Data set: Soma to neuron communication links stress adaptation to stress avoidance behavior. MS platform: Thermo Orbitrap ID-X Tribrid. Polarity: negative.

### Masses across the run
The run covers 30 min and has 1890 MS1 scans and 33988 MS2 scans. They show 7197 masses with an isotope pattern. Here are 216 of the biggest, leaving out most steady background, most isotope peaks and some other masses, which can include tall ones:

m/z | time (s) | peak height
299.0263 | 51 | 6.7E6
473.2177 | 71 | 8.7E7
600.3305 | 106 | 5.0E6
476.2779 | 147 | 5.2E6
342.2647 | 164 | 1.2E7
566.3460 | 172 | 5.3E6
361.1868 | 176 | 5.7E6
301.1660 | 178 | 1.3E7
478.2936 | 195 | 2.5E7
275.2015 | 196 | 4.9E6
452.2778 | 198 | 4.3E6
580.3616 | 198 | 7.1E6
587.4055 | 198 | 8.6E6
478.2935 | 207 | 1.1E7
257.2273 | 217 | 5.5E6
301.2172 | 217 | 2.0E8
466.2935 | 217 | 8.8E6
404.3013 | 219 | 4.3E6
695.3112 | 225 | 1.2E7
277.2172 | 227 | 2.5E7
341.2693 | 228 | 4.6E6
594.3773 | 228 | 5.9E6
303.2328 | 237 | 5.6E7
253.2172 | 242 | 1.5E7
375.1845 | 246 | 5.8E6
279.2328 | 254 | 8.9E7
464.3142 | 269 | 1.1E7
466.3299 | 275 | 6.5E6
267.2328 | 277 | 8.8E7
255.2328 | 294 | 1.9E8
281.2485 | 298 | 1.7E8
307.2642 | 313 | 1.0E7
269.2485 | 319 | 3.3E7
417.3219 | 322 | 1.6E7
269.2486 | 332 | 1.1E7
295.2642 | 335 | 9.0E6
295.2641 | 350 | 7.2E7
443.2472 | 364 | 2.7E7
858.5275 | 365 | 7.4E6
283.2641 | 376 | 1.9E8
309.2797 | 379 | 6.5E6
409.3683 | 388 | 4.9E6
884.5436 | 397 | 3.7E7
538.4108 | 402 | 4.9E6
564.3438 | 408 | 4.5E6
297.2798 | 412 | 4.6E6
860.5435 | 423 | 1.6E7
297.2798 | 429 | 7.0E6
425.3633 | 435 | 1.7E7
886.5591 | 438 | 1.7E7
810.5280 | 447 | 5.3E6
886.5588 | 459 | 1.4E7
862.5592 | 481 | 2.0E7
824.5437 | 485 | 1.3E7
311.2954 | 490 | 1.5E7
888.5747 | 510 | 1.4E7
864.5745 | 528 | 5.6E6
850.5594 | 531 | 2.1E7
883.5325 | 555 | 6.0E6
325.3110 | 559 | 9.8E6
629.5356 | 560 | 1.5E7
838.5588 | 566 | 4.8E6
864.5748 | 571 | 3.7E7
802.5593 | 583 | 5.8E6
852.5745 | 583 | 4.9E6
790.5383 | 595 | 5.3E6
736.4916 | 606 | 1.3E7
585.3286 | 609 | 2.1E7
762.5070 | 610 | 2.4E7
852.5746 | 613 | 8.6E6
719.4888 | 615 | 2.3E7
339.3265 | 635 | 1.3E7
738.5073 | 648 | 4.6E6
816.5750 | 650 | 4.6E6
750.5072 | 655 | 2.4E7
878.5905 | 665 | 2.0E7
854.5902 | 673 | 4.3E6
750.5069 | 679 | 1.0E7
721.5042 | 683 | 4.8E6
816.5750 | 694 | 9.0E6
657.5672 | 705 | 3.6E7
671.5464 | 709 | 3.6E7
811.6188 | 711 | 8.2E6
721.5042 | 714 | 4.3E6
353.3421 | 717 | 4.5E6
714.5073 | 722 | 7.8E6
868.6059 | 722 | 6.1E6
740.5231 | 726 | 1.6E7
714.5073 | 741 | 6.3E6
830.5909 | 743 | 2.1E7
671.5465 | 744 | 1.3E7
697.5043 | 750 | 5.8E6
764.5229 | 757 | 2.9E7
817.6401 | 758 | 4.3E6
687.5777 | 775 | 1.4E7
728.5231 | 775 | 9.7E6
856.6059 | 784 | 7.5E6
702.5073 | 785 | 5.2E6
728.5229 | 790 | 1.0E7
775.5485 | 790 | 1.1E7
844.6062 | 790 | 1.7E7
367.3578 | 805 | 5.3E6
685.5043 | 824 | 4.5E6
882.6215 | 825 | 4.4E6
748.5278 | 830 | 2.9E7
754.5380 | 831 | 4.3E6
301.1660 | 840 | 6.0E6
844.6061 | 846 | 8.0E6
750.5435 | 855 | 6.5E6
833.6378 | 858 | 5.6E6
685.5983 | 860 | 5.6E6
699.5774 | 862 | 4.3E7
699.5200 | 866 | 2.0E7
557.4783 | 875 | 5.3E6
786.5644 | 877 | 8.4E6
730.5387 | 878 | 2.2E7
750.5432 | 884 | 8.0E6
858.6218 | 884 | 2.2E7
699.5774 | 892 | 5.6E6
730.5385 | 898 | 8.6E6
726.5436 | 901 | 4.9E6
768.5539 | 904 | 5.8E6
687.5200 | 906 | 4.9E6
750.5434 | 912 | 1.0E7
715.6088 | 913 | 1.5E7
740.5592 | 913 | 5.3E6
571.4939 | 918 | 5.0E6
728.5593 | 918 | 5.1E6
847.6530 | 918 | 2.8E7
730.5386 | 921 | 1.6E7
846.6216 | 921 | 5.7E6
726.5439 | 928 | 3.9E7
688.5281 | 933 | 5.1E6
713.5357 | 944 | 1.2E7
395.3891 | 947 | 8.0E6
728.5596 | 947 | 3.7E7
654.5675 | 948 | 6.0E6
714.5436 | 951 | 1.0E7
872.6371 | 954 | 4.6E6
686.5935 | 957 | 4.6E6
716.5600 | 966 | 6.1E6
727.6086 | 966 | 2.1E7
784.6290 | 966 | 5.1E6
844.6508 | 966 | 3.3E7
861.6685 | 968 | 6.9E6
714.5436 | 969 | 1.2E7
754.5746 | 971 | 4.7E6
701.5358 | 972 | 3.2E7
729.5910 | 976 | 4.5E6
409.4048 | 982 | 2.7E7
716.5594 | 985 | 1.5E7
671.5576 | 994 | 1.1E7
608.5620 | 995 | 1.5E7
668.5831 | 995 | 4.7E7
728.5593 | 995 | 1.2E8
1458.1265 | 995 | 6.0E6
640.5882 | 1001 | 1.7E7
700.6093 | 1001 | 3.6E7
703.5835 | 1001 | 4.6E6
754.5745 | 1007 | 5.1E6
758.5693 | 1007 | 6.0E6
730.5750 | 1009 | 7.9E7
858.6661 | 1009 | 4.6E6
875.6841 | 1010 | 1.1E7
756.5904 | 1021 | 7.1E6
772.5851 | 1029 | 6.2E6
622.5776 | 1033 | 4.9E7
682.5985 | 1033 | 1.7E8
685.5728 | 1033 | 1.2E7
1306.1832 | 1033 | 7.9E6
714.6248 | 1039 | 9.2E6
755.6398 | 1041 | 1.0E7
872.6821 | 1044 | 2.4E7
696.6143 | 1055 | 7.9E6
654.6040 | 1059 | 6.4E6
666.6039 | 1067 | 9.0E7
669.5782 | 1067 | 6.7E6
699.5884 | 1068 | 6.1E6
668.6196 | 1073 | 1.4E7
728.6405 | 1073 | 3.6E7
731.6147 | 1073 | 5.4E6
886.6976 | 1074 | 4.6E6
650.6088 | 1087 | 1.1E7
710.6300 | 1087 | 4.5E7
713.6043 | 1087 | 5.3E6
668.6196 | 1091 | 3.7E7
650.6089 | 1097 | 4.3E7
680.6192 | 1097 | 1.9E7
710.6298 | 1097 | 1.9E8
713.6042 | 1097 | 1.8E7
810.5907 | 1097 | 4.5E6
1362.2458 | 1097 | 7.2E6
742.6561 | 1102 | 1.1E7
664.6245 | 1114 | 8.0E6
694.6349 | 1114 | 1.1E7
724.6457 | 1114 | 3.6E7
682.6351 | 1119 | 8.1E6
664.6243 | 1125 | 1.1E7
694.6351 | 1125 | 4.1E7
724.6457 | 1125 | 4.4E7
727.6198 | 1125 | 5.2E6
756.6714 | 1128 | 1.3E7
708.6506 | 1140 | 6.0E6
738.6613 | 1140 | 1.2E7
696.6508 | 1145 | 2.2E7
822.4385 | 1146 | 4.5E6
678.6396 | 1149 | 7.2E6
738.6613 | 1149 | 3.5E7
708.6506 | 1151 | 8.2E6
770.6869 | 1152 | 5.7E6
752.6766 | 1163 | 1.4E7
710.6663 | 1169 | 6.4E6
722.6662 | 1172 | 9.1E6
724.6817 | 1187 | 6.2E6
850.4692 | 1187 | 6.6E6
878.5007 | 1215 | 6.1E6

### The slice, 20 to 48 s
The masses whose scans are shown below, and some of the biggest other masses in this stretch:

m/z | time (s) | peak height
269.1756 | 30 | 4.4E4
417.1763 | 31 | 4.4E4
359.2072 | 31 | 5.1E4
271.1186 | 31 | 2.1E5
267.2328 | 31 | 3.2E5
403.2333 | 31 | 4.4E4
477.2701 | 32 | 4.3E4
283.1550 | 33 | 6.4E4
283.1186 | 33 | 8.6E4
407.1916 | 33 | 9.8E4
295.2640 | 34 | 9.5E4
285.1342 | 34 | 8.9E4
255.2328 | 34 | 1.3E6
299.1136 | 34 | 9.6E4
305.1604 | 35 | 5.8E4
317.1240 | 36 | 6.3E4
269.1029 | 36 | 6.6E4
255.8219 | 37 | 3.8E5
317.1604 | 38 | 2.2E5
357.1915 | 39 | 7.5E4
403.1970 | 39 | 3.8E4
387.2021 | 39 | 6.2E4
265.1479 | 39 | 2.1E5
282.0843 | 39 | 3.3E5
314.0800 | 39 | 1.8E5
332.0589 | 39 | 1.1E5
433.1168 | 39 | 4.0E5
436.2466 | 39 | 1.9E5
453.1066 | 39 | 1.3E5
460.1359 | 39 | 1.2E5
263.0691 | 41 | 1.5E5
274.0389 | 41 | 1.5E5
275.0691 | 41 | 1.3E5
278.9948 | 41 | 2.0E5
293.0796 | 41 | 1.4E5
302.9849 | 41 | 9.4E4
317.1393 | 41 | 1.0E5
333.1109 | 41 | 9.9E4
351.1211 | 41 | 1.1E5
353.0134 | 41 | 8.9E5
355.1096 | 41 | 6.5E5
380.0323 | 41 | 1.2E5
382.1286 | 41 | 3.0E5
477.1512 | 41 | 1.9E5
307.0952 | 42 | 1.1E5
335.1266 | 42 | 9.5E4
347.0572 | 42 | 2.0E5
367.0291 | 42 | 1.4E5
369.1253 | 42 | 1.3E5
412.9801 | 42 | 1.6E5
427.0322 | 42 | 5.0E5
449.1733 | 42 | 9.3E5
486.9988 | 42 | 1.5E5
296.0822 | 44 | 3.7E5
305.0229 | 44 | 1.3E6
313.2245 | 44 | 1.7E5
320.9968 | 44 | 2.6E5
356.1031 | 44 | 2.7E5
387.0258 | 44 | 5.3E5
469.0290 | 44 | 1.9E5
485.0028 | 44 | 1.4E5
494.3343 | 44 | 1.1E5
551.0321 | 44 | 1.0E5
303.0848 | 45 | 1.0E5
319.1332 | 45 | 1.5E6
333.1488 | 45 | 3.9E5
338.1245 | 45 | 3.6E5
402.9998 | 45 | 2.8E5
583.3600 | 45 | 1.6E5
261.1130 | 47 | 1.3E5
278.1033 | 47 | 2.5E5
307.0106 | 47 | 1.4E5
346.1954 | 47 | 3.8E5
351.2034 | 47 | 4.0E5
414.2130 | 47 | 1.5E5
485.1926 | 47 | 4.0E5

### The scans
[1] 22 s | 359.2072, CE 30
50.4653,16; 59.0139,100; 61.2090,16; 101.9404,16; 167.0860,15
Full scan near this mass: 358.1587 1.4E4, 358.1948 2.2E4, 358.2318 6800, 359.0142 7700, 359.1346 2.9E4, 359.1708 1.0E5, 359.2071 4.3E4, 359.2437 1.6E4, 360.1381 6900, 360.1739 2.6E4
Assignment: Tentative composition C18H31O7-. The spectrum may be mixed.
Peaks:
- 59.0139 = C2H3O2-
- 167.0860 = C13H11-

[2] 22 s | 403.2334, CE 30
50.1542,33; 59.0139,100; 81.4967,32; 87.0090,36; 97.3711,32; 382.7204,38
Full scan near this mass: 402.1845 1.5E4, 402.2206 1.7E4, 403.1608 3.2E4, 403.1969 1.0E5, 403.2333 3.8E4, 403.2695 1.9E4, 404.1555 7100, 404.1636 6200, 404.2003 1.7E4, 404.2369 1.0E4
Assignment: The ion is C20H35O8-. The spectrum may be mixed.
Peaks:
- 59.0139 = C2H3O2-
- 87.0090 = C3H3O3-

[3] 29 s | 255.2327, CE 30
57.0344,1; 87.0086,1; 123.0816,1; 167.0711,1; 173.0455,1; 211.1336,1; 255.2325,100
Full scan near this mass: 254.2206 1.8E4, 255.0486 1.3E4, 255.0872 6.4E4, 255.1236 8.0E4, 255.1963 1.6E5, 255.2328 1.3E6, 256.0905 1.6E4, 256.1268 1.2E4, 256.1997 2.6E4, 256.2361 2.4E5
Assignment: Ion C16H31O2-, likely [M-H]- of C16H32O2; structure open.

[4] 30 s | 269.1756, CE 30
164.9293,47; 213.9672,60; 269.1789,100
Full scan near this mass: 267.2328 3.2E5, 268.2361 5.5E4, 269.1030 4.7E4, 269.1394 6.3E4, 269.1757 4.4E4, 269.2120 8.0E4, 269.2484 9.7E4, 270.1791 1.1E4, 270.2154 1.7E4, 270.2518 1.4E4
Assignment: The ion is C15H25O4-. A better scan would help confirm this. The spectrum may be mixed.

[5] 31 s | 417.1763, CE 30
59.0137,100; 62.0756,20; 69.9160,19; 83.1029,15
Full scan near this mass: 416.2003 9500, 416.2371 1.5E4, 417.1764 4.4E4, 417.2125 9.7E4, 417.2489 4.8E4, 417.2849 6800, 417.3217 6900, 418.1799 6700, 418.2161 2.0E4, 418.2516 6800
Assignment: Tentative composition C19H29O10-. The spectrum may be mixed.
Peaks:
- 59.0137 = C2H3O2-

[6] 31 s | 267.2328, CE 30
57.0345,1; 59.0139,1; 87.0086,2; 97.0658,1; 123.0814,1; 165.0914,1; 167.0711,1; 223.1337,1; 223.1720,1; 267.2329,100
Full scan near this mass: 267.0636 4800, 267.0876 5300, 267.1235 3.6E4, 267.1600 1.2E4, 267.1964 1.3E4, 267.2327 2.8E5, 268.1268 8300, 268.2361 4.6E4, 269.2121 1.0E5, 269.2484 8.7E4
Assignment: Ion C17H31O2-, likely [M-H]- of C17H32O2; structure open.

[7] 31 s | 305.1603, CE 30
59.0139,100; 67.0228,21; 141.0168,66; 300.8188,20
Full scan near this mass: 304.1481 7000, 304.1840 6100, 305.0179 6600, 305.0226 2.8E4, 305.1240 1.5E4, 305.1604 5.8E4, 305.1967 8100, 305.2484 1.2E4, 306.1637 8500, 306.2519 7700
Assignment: Tentative composition C14H25O7-. A better scan would help confirm this. The spectrum may be mixed.

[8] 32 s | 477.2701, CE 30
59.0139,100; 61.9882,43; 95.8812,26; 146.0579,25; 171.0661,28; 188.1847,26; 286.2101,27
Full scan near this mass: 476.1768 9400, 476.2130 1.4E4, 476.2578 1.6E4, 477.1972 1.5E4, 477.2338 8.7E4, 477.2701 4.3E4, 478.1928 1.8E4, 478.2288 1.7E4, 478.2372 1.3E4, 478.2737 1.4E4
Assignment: Tentative composition C23H41O10-. This ion alone may not settle the call. The spectrum may be mixed.
Peaks:
- 59.0139 = C2H3O2-
- 171.0661 = C8H11O4-

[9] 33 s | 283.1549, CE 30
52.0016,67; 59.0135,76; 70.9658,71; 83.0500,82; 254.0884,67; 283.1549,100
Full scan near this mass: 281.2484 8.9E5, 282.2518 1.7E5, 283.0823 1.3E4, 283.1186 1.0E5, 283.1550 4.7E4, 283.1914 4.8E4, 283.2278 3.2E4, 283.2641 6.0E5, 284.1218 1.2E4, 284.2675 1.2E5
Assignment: Tentative composition C15H23O5-. The spectrum may be mixed.

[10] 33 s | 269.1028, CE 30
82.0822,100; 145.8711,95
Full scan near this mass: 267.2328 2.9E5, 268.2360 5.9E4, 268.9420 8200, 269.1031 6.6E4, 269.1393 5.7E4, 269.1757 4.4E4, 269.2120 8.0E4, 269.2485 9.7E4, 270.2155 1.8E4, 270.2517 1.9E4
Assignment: Tentative composition C13H17O6-. A better scan would help confirm this. The spectrum may be mixed.

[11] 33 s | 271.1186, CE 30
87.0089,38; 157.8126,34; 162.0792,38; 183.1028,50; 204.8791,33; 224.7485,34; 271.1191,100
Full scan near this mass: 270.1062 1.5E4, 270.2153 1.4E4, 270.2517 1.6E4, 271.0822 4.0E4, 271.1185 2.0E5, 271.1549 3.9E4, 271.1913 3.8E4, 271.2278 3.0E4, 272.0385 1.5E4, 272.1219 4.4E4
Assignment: Tentative composition C13H19O6-. A better scan would help confirm this.

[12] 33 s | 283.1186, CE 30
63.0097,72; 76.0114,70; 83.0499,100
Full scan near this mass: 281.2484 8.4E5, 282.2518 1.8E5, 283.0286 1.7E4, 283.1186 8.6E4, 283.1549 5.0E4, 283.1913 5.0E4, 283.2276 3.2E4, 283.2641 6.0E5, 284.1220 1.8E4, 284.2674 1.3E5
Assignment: Tentative composition C14H19O6-. A better scan would help confirm this. The spectrum may be mixed.
Peaks:
- 63.0097 = CH3O3-
- 83.0499 = C5H7O-

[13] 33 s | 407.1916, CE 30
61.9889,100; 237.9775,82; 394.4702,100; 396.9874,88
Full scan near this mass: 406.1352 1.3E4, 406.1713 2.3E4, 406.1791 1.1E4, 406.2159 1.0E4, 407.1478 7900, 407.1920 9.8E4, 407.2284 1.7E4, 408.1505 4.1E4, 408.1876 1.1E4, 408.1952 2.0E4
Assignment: Tentative composition C18H31O10-. A better scan would help confirm this. Much of the strong signal is not assigned to this ion.

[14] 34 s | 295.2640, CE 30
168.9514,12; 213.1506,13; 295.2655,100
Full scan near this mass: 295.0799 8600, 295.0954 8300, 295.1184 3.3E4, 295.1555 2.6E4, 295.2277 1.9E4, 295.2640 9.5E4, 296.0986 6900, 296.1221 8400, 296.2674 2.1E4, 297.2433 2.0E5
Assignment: Tentative composition C19H35O2-. A better scan would help confirm this. The spectrum may be mixed.

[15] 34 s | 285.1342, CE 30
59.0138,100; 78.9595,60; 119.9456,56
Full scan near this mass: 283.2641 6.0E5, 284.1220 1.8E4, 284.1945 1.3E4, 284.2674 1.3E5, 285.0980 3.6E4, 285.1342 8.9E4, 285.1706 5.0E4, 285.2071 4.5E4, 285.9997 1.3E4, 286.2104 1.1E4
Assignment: The ion is C14H21O6-. A better scan would help confirm this. The spectrum may be mixed.

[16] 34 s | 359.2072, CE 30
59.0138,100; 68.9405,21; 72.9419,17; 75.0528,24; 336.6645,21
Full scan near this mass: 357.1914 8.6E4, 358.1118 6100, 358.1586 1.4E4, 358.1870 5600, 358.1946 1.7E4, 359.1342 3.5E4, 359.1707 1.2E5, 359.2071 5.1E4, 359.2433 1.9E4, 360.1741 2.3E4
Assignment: Tentative composition C18H31O7-. The spectrum may be mixed.
Peaks:
- 59.0138 = C2H3O2-

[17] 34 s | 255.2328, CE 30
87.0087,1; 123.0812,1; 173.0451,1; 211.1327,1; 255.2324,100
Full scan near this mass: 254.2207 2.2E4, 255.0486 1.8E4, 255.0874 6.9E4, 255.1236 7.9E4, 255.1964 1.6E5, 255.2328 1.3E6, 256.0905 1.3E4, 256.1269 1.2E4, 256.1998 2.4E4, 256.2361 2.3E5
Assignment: Tentative composition C16H31O2-. A better scan would help confirm this.

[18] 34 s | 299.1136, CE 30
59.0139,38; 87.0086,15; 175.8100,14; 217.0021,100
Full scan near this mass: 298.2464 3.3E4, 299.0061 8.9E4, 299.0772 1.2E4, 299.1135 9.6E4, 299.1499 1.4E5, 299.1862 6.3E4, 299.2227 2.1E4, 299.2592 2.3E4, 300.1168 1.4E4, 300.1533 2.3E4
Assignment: Tentative composition C14H19O7-. This ion alone may not settle the call. The spectrum may be mixed.

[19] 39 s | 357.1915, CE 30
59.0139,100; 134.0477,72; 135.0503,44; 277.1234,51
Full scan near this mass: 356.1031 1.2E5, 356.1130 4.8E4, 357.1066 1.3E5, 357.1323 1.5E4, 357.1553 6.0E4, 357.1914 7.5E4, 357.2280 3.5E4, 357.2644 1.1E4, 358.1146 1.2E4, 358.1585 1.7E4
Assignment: Tentative composition C18H29O7-. A better scan would help confirm this. The spectrum may be mixed.

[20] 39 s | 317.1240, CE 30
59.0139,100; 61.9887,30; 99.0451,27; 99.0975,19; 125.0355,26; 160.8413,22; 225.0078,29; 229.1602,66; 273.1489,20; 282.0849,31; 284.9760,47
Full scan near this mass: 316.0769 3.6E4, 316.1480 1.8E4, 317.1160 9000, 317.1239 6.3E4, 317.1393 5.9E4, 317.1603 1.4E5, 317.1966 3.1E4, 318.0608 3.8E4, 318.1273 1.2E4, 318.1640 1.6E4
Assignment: The ion is C14H21O8-. A better scan would help confirm this. Much of the strong signal is not assigned to this ion. The spectrum may be mixed.

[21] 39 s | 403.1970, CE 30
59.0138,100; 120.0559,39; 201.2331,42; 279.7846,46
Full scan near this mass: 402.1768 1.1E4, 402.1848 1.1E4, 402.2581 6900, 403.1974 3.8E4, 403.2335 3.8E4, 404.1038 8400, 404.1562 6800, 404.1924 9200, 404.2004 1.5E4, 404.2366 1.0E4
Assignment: The ion is C19H31O9-. A better scan would help confirm this. Much of the strong signal is not assigned to this ion. The spectrum may be mixed.

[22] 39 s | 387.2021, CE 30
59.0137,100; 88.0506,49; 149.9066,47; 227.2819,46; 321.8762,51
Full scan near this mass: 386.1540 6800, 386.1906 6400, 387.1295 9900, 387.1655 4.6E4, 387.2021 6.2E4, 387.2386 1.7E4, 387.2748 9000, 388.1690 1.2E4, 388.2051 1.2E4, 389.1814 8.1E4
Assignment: Tentative composition C19H31O8-. Much of the strong signal is not assigned to this ion. The spectrum may be mixed.

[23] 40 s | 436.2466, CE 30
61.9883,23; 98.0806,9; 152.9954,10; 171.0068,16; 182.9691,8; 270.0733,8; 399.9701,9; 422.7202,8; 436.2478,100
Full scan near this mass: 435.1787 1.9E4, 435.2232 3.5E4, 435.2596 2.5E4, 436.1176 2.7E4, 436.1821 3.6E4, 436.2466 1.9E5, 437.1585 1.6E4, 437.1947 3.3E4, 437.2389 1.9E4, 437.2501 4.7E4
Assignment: Tentative composition C20H39NO7P-. A better scan would help confirm this.
Peaks:
- 152.9954 = C3H6O5P-
- 171.0068 = C3H8O6P-
- 182.9691 = C3H4O7P-
- 436.2478 = C20H39NO7P- precursor

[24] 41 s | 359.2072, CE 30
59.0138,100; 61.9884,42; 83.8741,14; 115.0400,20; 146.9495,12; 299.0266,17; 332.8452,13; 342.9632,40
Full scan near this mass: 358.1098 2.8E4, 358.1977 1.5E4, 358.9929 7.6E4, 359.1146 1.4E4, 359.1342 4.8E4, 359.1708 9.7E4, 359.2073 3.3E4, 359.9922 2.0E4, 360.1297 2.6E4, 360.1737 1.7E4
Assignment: Tentative composition C18H31O7-. The spectrum may be mixed.

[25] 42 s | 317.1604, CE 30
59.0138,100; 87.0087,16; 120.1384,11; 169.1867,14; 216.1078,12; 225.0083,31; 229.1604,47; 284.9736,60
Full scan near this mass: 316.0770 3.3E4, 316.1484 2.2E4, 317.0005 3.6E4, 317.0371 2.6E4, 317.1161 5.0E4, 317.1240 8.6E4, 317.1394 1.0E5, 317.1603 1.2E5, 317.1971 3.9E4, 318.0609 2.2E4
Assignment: The ion is C15H25O7-. A better scan would help confirm this. Much of the strong signal is not assigned to this ion. The spectrum may be mixed.

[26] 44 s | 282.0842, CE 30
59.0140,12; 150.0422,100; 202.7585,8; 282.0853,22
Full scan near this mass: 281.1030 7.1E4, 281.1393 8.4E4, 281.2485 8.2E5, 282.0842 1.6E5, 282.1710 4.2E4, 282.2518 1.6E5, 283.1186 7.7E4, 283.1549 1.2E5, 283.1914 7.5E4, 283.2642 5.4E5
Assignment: Ion C10H12N5O5-, likely [M-H]- of C10H13N5O5; structure open. The spectrum may be mixed.
Chance of each structure for C10H13N5O5 [M-H]-:
- Guanosine, Nc1nc2c(ncn2C2OC(CO)C(O)C2O)c(=O)[nH]1 13%
- Crotonoside, Nc1nc(O)nc2c1ncn2C1OC(CO)C(O)C1O 7%
- 9-pentofuranosyl-9H-purin-6-amine 1-oxide, N=c1c2ncn(C3OC(CO)C(O)C3O)c2ncn1O 5%
- not listed 75%
Peaks:
- 59.0140 = C2H3O2-
- 150.0422 = C5H4N5O-
- 282.0853 = C10H12N5O5- precursor

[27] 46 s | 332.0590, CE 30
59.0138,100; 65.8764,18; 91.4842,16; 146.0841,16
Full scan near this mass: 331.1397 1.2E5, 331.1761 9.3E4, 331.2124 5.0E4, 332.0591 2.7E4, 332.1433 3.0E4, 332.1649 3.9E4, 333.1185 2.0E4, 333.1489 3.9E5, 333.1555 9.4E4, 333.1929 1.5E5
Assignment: Tentative composition C11H15ClN5O3S-. This ion alone may not settle the call. The spectrum may be mixed.
Peaks:
- 59.0138 = C2H3O2-
- 146.0841 = C9H10N2-•

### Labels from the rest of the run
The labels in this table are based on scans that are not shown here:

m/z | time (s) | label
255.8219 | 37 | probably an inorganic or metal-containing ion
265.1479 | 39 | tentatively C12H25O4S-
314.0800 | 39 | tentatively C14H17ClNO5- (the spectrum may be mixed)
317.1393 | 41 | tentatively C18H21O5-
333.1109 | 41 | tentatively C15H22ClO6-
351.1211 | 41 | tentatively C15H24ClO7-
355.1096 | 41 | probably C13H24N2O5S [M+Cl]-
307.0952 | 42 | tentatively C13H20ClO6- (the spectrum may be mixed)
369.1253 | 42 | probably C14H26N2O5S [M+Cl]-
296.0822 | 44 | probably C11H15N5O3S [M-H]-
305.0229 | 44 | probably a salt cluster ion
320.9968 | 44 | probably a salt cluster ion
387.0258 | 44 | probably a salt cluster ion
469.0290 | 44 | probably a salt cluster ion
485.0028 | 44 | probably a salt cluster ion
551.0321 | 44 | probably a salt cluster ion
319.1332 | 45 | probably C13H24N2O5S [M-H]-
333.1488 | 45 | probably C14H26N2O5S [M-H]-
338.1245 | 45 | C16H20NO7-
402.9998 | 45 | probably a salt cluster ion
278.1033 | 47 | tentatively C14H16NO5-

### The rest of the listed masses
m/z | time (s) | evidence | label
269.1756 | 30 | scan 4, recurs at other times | probably C15H25O4- (the spectrum may be mixed) (perhaps background, or a peak's tail)
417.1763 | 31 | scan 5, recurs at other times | tentatively C19H29O10- (the spectrum may be mixed) (perhaps background, or a peak's tail)
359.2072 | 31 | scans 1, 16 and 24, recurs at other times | tentatively C18H31O7- (the spectrum may be mixed) (perhaps background, or a peak's tail)
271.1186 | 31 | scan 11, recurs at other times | tentatively C13H19O6- (perhaps background, or a peak's tail)
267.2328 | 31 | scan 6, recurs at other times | probably C17H32O2 [M-H]- (perhaps background, or a peak's tail)
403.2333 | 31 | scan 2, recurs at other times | C20H35O8- (the spectrum may be mixed) (perhaps background, or a peak's tail)
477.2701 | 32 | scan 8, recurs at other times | tentatively C23H41O10- (the spectrum may be mixed) (perhaps background, or a peak's tail)
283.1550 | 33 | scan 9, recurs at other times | tentatively C15H23O5- (the spectrum may be mixed) (perhaps background, or a peak's tail)
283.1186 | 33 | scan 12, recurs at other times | tentatively C14H19O6- (the spectrum may be mixed) (perhaps background, or a peak's tail)
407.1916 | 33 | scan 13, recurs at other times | tentatively C18H31O10- (the spectrum may be mixed) (perhaps background, or a peak's tail)
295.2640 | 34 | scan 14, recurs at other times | tentatively C19H35O2- (the spectrum may be mixed) (perhaps background, or a peak's tail)
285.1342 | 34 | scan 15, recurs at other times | probably C14H21O6- (the spectrum may be mixed) (perhaps background, or a peak's tail)
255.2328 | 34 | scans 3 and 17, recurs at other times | probably C16H32O2 [M-H]- (perhaps background, or a peak's tail)
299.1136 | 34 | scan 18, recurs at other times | tentatively C14H19O7- (the spectrum may be mixed) (perhaps background, or a peak's tail)
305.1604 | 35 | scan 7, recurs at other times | tentatively C14H25O7- (the spectrum may be mixed) (perhaps background, or a peak's tail)
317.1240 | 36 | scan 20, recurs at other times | probably C14H21O8- (the spectrum may be mixed) (perhaps background, or a peak's tail)
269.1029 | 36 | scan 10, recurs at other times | tentatively C13H17O6- (the spectrum may be mixed) (perhaps background, or a peak's tail)
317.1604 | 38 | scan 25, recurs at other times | probably C15H25O7- (the spectrum may be mixed) (perhaps background, or a peak's tail)
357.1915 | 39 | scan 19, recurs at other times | tentatively C18H29O7- (the spectrum may be mixed) (perhaps background, or a peak's tail)
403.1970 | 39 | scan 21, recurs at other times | probably C19H31O9- (the spectrum may be mixed) (perhaps background, or a peak's tail)
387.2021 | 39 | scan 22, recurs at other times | tentatively C19H31O8- (the spectrum may be mixed) (perhaps background, or a peak's tail)
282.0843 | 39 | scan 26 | probably C10H13N5O5 [M-H]- (the spectrum may be mixed)
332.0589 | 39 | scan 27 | tentatively C11H15ClN5O3S- (the spectrum may be mixed)
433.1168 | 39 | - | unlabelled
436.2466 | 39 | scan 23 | tentatively C20H39NO7P-
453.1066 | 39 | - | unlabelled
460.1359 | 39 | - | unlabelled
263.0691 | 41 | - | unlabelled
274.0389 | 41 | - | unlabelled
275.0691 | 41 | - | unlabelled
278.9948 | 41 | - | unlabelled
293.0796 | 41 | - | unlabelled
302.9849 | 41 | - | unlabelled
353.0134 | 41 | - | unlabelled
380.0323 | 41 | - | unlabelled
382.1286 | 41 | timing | probably [M+NO3]- of the molecule that gives 355.1096 (C13H24N2O5S)
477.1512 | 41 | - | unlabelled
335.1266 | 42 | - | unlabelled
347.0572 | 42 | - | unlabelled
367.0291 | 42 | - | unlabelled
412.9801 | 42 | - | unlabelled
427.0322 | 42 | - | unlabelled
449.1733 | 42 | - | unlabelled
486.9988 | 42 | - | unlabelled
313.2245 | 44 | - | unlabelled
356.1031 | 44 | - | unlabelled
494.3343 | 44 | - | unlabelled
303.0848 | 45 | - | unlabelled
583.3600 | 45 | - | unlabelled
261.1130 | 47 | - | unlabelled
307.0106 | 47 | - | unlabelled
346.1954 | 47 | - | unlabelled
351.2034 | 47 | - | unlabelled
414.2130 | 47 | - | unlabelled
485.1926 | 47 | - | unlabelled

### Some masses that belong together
- At 41 s, 2 masses probably come from one molecule, C13H24N2O5S: 355.1096 [M+Cl]- and 382.1286 [M+NO3]-.